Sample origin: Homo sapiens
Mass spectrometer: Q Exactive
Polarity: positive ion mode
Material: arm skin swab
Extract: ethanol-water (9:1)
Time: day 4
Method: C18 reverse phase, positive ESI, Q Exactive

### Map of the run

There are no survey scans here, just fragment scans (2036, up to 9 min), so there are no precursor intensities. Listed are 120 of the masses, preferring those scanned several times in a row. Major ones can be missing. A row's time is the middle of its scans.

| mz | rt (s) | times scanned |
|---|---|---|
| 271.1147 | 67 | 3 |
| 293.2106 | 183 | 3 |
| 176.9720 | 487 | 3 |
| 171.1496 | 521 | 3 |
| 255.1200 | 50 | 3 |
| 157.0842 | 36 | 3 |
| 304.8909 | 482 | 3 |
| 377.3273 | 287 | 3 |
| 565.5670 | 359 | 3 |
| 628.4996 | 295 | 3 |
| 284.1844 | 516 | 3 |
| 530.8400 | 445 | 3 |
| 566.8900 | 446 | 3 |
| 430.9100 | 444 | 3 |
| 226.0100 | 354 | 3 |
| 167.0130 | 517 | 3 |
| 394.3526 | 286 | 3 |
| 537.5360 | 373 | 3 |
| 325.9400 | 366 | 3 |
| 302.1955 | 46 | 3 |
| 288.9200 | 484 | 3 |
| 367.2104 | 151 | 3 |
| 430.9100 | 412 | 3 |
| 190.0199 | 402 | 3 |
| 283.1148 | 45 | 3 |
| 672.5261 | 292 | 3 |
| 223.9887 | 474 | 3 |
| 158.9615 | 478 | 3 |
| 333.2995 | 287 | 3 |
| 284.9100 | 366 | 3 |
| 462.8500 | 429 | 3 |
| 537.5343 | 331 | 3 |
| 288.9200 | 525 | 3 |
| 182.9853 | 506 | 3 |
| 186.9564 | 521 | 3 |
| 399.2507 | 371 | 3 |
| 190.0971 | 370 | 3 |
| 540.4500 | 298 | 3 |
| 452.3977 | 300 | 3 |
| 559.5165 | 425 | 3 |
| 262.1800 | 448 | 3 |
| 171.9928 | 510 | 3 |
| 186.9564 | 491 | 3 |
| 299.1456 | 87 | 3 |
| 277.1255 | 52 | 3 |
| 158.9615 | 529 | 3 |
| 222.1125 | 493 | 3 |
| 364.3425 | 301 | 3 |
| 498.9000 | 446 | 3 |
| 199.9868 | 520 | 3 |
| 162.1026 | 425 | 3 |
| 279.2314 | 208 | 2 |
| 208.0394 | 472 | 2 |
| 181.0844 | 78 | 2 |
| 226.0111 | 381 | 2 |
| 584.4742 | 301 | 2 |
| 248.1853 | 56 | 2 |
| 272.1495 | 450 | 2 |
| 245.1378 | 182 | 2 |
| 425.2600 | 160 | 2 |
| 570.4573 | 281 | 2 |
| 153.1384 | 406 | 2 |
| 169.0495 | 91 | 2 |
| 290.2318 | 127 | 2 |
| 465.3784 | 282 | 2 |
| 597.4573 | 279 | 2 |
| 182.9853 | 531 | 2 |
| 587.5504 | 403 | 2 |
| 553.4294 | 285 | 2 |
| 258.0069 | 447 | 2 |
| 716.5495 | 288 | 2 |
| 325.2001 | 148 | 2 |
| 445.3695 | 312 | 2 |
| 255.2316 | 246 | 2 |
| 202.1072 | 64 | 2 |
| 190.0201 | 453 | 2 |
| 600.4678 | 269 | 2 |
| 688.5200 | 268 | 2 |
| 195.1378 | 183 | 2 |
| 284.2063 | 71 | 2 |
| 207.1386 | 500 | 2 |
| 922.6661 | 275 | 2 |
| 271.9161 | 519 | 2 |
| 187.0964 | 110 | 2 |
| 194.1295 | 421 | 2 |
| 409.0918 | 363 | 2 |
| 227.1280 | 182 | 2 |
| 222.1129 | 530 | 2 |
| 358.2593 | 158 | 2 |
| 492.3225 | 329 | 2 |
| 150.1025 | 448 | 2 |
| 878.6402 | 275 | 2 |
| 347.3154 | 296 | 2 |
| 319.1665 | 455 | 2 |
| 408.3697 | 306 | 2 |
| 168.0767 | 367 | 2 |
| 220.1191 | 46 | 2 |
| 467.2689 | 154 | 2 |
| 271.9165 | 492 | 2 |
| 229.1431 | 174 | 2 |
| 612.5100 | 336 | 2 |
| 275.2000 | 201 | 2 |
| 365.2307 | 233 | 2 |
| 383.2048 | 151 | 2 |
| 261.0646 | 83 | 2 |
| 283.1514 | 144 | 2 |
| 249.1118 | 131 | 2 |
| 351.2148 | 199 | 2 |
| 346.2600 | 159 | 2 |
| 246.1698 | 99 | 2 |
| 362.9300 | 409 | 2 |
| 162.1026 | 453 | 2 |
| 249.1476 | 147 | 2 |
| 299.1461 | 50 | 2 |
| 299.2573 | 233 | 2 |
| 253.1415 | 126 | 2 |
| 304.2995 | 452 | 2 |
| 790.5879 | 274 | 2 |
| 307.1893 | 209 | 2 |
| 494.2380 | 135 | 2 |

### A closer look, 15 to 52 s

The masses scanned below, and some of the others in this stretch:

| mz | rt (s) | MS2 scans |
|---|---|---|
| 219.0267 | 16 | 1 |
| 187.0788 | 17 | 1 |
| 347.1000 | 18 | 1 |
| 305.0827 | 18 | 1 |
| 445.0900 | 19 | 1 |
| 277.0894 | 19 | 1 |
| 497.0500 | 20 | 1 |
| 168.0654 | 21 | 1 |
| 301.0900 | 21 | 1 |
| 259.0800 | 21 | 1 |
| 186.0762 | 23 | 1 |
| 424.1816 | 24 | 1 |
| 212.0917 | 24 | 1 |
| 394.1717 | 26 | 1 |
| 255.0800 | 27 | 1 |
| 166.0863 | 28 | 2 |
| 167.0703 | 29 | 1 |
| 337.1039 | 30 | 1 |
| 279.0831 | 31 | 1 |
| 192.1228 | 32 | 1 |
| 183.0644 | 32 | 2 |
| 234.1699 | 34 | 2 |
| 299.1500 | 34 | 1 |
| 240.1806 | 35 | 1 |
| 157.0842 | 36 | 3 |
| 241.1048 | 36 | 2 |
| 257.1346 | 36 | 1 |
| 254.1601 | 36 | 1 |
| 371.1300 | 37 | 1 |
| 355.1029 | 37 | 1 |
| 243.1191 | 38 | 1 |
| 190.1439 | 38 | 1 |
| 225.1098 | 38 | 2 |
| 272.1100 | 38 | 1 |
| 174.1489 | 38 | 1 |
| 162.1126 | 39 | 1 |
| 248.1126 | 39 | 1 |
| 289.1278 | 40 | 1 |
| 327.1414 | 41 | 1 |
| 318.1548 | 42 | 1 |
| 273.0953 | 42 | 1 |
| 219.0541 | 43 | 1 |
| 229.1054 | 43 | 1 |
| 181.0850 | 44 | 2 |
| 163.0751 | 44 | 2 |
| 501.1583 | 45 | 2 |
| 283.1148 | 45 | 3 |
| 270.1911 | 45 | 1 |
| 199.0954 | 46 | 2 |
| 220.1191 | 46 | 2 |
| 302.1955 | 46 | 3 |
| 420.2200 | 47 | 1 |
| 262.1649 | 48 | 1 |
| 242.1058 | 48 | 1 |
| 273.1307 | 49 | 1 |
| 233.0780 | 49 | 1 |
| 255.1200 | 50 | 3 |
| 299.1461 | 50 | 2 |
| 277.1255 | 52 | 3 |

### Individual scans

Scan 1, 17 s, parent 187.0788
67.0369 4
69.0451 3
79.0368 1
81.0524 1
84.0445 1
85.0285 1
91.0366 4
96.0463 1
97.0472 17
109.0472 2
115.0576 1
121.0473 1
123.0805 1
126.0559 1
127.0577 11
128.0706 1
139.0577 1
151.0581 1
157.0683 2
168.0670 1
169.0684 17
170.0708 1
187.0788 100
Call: Losses from the precursor: H2O to 169.0684, C2H4O2 to 127.0577.

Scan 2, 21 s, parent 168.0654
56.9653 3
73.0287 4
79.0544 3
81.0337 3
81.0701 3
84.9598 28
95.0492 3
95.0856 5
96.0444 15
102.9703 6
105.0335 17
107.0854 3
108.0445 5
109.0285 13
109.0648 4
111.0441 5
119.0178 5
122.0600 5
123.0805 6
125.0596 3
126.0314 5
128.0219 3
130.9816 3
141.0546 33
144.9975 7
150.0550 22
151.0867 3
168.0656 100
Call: Composition C8H10NO3+; not identified further.
Peak formulas, by exact mass: 168.0656: C8H10NO3+ precursor | 150.0550: C8H8NO2+ | 141.0546: C7H9O3+ | 126.0314: C6H6O3+• | 125.0596: C7H9O2+ | 122.0600: C7H8NO+ | 111.0441: C6H7O2+ | 109.0648: C7H9O+ | 109.0285: C6H5O2+ | 108.0445: C6H6NO+ | 105.0335: C7H5O+ | 96.0444: C5H6NO+ | 95.0492: C6H7O+ | 81.0701: C6H9+ | 81.0337: C5H5O+ | 79.0544: C6H7+ | 73.0287: C3H5O2+

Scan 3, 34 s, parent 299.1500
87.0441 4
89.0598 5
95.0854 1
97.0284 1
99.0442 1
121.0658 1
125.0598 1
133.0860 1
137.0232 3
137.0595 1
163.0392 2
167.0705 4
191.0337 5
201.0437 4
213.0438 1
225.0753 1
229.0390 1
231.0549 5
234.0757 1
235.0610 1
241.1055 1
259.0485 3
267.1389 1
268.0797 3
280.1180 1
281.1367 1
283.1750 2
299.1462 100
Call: Small ions: 121.0658 C8H9O+, 99.0442 C5H7O2+, 95.0854 C7H11+, 89.0598 C4H9O2+, 87.0441 C4H7O2+.

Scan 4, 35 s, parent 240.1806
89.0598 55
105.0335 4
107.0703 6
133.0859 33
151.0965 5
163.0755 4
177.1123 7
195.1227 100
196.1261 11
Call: Likely 3,6,9,12-Tetraoxatetradecan-1-ol, CCOCCOCCOCCOCCO (C10H22O5, [M+NH4]+).
Possible structures for C10H22O5 [M+NH4]+ (probability): 3,6,9,12-Tetraoxatetradecan-1-ol, CCOCCOCCOCCOCCO: 73% | other: 27%
Peak formulas, by exact mass: 195.1227: C8H19O5+ | 177.1123: C8H17O4+ | 151.0965: C6H15O4+ | 107.0703: C4H11O3+ | 89.0598: C4H9O2+

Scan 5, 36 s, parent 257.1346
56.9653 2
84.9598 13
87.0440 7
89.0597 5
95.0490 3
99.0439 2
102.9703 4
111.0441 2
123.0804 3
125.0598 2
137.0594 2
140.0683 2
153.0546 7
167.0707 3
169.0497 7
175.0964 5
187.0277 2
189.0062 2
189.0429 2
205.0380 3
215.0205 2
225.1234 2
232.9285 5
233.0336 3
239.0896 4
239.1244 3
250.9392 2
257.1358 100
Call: Losses from the precursor: H2O to 239.1244. Small ions: 89.0597 C4H9O2+, 87.0440 C4H7O2+.

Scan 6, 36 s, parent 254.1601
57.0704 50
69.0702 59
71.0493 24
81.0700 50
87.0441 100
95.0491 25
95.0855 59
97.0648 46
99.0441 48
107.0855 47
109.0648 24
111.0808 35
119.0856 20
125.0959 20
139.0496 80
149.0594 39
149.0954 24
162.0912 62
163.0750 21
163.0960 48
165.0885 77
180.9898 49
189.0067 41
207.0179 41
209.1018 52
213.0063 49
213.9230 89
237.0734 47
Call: Ion formula probably C10H24NO6+.
Peak formulas, by exact mass: 209.1018: C8H17O6+ | 163.0960: C7H15O4+ | 125.0959: C8H13O+ | 119.0856: C9H11+ | 111.0808: C7H11O+ | 109.0648: C7H9O+ | 107.0855: C8H11+ | 99.0441: C5H7O2+ | 97.0648: C6H9O+ | 95.0855: C7H11+ | 95.0491: C6H7O+ | 87.0441: C4H7O2+ | 81.0700: C6H9+ | 71.0493: C4H7O+ | 69.0702: C5H9+ | 57.0704: C4H9+

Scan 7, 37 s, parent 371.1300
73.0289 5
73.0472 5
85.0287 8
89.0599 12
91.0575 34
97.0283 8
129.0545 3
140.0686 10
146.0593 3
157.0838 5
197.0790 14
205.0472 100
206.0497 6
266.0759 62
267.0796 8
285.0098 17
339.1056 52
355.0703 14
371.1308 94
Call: Losses from the precursor: CH4O to 339.1056. Small ions: 89.0599 C4H9O2+, 85.0287 C4H5O2+, 73.0289 C3H5O2+.

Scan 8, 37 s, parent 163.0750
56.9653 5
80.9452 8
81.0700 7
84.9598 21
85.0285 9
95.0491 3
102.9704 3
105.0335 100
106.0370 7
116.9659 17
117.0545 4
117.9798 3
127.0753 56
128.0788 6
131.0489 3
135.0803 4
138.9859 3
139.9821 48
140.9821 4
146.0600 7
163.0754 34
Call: C10H11O2+; most likely C10H10O2 as [M+H]+. No structure assigned.

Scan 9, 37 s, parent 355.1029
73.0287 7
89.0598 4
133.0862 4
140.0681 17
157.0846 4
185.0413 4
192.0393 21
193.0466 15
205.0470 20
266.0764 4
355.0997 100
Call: Small ions: 133.0862 C6H13O3+, 89.0598 C4H9O2+, 73.0287 C3H5O2+.

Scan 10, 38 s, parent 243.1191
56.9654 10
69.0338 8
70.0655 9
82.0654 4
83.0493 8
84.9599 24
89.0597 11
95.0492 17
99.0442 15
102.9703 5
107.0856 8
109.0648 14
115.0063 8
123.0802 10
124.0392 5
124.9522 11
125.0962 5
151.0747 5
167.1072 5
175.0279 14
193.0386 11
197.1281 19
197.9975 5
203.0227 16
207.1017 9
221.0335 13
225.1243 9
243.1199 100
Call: Small ions: 107.0856 C8H11+, 89.0597 C4H9O2+.

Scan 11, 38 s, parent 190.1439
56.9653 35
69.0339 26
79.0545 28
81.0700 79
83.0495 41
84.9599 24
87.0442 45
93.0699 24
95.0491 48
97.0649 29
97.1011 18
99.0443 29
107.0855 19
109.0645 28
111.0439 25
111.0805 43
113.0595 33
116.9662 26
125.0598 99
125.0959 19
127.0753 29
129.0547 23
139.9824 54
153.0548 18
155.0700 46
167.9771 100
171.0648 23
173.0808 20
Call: C9H20NO3+; most likely C9H16O3 as [M+NH4]+. No structure assigned.
Peak formulas, by exact mass: 127.0753: C7H11O2+ | 125.0959: C8H13O+ | 113.0595: C6H9O2+ | 111.0805: C7H11O+ | 109.0645: C7H9O+ | 107.0855: C8H11+ | 99.0443: C5H7O2+ | 97.1011: C7H13+ | 97.0649: C6H9O+ | 95.0491: C6H7O+ | 93.0699: C7H9+ | 87.0442: C4H7O2+ | 83.0495: C5H7O+ | 81.0700: C6H9+ | 79.0545: C6H7+ | 69.0339: C4H5O+

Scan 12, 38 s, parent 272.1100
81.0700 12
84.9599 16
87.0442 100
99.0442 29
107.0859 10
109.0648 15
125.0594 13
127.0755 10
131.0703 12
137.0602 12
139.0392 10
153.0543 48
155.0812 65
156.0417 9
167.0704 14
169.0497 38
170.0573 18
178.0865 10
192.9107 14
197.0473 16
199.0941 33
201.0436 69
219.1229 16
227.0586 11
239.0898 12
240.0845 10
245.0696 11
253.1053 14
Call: Small ions: 107.0859 C8H11+, 87.0442 C4H7O2+, 81.0700 C6H9+.

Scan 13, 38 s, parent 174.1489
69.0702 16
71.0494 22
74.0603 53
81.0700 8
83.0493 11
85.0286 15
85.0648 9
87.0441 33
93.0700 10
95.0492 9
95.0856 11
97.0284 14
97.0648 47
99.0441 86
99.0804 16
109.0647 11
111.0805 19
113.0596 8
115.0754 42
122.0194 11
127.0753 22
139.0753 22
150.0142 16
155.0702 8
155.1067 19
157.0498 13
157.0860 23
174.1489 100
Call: Composition C9H20NO2+; not identified further.
Peak formulas, by exact mass: 174.1489: C9H20NO2+ precursor | 115.0754: C6H11O2+ | 111.0805: C7H11O+ | 99.0804: C6H11O+ | 97.0648: C6H9O+ | 95.0856: C7H11+ | 95.0492: C6H7O+ | 93.0700: C7H9+ | 87.0441: C4H7O2+ | 85.0648: C5H9O+ | 85.0286: C4H5O2+ | 83.0493: C5H7O+ | 81.0700: C6H9+ | 74.0603: C3H8NO+ | 71.0494: C4H7O+ | 69.0702: C5H9+

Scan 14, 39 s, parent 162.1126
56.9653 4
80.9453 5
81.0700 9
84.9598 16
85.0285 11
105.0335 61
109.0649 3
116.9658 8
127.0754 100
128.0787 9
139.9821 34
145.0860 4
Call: C7H16NO3+; most likely C7H12O3 as [M+NH4]+. No structure assigned. Much of the strong signal is not assigned to this ion.

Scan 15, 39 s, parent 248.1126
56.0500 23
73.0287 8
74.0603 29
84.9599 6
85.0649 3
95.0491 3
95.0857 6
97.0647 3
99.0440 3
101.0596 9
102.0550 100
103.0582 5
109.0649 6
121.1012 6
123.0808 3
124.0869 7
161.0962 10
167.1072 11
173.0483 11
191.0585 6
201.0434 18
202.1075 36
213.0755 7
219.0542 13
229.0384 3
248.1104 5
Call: Ion formula probably C10H18NO6+. Class: Carboxylic acids and derivatives.
Peak formulas, by exact mass: 248.1104: C10H18NO6+ precursor | 213.0755: C10H13O5+ | 202.1075: C9H16NO4+ | 121.1012: C9H13+ | 109.0649: C7H9O+ | 102.0550: C4H8NO2+ | 101.0596: C5H9O2+ | 95.0857: C7H11+ | 74.0603: C3H8NO+ | 73.0287: C3H5O2+ | 56.0500: C3H6N+

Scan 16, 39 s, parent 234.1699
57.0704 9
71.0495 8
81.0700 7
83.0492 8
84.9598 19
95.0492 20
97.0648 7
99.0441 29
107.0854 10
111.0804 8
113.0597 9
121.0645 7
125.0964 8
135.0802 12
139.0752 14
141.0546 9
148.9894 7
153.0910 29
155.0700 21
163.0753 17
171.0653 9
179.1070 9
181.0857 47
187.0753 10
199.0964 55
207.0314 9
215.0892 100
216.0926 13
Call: C11H24NO4+; most likely C11H20O4 as [M+NH4]+. No structure assigned. Much of the strong signal is not assigned to this ion.

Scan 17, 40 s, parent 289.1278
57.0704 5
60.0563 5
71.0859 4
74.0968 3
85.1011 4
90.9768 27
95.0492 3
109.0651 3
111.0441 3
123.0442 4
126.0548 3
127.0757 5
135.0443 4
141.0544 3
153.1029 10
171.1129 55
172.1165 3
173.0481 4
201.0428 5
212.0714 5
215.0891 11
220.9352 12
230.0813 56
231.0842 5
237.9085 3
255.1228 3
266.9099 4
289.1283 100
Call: Ion formula probably C14H17N4O3+. This scan alone may not settle the call.

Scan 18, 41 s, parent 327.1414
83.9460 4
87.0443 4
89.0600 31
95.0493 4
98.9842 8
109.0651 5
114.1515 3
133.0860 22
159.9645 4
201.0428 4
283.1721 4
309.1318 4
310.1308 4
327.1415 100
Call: Ion formula probably C14H24NaO7+. The call may need more than this one scan.
Peak formulas, by exact mass: 327.1415: C14H24NaO7+ precursor | 309.1318: C14H22NaO6+ | 133.0860: C6H13O3+ | 109.0651: C7H9O+ | 95.0493: C6H7O+ | 89.0600: C4H9O2+ | 87.0443: C4H7O2+

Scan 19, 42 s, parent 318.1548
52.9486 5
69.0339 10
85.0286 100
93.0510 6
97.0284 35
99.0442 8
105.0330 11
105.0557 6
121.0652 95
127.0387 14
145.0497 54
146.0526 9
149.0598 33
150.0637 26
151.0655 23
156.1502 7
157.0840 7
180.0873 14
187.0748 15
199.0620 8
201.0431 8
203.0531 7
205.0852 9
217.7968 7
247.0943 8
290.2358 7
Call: Tentatively Salidroside, OCC1OC(OCCc2ccc(O)cc2)C(O)C(O)C1O or a related isomer (C14H20O7, [M+NH4]+).
Possible structures for C14H20O7 [M+NH4]+ (probability): Salidroside, OCC1OC(OCCc2ccc(O)cc2)C(O)C(O)C1O: 32% | OCCc1ccc(OC2OC(CO)C(O)C(O)C2O)cc1: 8% | other: 60%
Peak formulas, by exact mass: 205.0852: C12H13O3+ | 187.0748: C12H11O2+ | 180.0873: C6H14NO5+ | 149.0598: C9H9O2+ | 145.0497: C6H9O4+ | 127.0387: C6H7O3+ | 121.0652: C8H9O+ | 105.0330: C7H5O+ | 99.0442: C5H7O2+ | 97.0284: C5H5O2+ | 85.0286: C4H5O2+ | 69.0339: C4H5O+

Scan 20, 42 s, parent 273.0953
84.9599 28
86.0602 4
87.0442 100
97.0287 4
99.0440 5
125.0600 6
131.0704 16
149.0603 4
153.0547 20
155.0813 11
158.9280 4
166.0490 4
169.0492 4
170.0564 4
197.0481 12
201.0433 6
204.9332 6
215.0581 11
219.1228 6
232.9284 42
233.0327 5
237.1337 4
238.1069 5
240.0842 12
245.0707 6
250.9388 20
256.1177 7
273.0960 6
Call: Ion formula probably C10H18NaO7+. Another ion of the same compound would help confirm this.

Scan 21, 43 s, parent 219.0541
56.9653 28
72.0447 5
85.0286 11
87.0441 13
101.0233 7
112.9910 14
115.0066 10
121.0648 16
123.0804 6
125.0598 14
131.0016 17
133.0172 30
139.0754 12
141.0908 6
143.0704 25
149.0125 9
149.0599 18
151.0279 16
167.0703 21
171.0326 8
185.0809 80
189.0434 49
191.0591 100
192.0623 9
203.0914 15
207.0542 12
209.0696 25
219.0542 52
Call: Probably not a sample metabolite as such: calcium adduct ion, CaC7H15O5+. This scan alone may not settle the call.

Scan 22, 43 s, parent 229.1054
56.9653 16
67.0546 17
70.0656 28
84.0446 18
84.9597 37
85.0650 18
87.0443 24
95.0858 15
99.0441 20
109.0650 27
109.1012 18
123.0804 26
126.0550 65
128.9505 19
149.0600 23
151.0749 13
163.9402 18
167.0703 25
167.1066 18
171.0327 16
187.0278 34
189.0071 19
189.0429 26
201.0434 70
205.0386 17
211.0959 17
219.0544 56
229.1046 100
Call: Losses from the precursor: H2O to 211.0959. Small ions: 109.1012 C8H13+, 109.0650 C7H9O+, 95.0858 C7H11+, 87.0443 C4H7O2+, 85.0650 C5H9O+, 84.0446 C4H6NO+, 70.0656 C4H8N+, 67.0546 C5H7+.

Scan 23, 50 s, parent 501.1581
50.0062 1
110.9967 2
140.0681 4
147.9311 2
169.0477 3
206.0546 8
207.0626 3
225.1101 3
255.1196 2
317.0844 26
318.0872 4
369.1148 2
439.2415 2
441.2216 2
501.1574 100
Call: C20H30NaO13+; most likely C20H30O13 as [M+Na]+. No structure assigned. Class: Organooxygen compounds.
Peak formulas, by exact mass: 501.1574: C20H30NaO13+ precursor | 369.1148: C15H22NaO9+ | 317.0844: C11H18NaO9+ | 255.1196: C11H20NaO5+ | 225.1101: C10H18NaO4+ | 207.0626: C9H12NaO4+ | 206.0546: C9H11NaO4+• | 169.0477: C6H10NaO4+

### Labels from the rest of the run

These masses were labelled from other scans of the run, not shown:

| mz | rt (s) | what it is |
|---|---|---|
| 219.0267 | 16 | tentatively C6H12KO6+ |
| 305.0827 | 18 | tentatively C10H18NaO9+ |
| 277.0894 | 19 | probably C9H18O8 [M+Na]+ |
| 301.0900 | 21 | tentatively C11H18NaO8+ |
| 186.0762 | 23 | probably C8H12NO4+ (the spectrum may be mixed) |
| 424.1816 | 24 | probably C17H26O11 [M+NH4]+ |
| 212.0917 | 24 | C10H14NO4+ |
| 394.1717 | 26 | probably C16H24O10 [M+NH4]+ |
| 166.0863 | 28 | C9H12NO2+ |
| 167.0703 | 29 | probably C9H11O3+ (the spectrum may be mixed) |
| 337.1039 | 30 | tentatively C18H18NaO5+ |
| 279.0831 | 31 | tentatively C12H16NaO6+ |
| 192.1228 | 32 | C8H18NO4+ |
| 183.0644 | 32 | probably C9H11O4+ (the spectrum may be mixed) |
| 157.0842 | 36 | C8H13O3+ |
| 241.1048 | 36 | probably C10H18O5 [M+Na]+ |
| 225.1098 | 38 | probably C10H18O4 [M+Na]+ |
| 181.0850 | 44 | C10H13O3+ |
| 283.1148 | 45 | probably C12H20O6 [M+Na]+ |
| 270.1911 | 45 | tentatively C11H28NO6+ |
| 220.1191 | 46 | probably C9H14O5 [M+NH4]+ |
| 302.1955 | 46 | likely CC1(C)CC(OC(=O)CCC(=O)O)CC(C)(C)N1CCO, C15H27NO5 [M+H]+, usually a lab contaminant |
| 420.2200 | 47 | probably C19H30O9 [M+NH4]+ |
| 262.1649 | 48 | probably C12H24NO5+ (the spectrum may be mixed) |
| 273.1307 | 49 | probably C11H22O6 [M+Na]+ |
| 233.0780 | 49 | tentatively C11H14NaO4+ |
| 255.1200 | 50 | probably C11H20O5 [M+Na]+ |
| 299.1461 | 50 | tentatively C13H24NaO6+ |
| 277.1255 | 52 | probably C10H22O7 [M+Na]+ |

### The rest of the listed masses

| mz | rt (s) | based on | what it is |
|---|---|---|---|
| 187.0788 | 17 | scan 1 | not assigned |
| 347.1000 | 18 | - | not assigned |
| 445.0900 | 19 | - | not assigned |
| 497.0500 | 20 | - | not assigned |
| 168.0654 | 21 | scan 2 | C8H10NO3+ |
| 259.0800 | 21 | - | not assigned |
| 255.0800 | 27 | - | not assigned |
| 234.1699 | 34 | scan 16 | probably C11H20O4 [M+NH4]+ (the spectrum may be mixed) |
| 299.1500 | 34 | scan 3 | not assigned |
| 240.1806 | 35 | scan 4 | likely 3,6,9,12-Tetraoxatetradecan-1-ol, C10H22O5 [M+NH4]+, usually a lab contaminant |
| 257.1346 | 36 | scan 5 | not assigned |
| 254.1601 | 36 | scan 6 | tentatively C10H24NO6+ |
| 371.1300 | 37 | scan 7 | not assigned |
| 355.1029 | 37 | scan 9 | not assigned |
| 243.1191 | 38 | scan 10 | not assigned |
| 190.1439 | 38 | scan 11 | probably C9H16O3 [M+NH4]+ |
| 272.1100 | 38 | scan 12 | not assigned |
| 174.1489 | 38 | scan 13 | C9H20NO2+ |
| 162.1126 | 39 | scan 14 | probably C7H12O3 [M+NH4]+ (the spectrum may be mixed) |
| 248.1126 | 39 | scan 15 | tentatively C10H18NO6+ |
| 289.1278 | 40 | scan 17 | tentatively C14H17N4O3+ |
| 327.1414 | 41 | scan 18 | tentatively C14H24NaO7+ |
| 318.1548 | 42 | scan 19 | tentatively Salidroside or an isomer, C14H20O7 [M+NH4]+ |
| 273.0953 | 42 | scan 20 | tentatively C10H18NaO7+ |
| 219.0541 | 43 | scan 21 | probably a calcium adduct ion |
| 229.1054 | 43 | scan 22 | not assigned |
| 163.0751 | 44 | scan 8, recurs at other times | probably C10H10O2 [M+H]+ (perhaps background, or a peak's tail) |
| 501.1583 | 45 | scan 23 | probably C20H30O13 [M+Na]+ |
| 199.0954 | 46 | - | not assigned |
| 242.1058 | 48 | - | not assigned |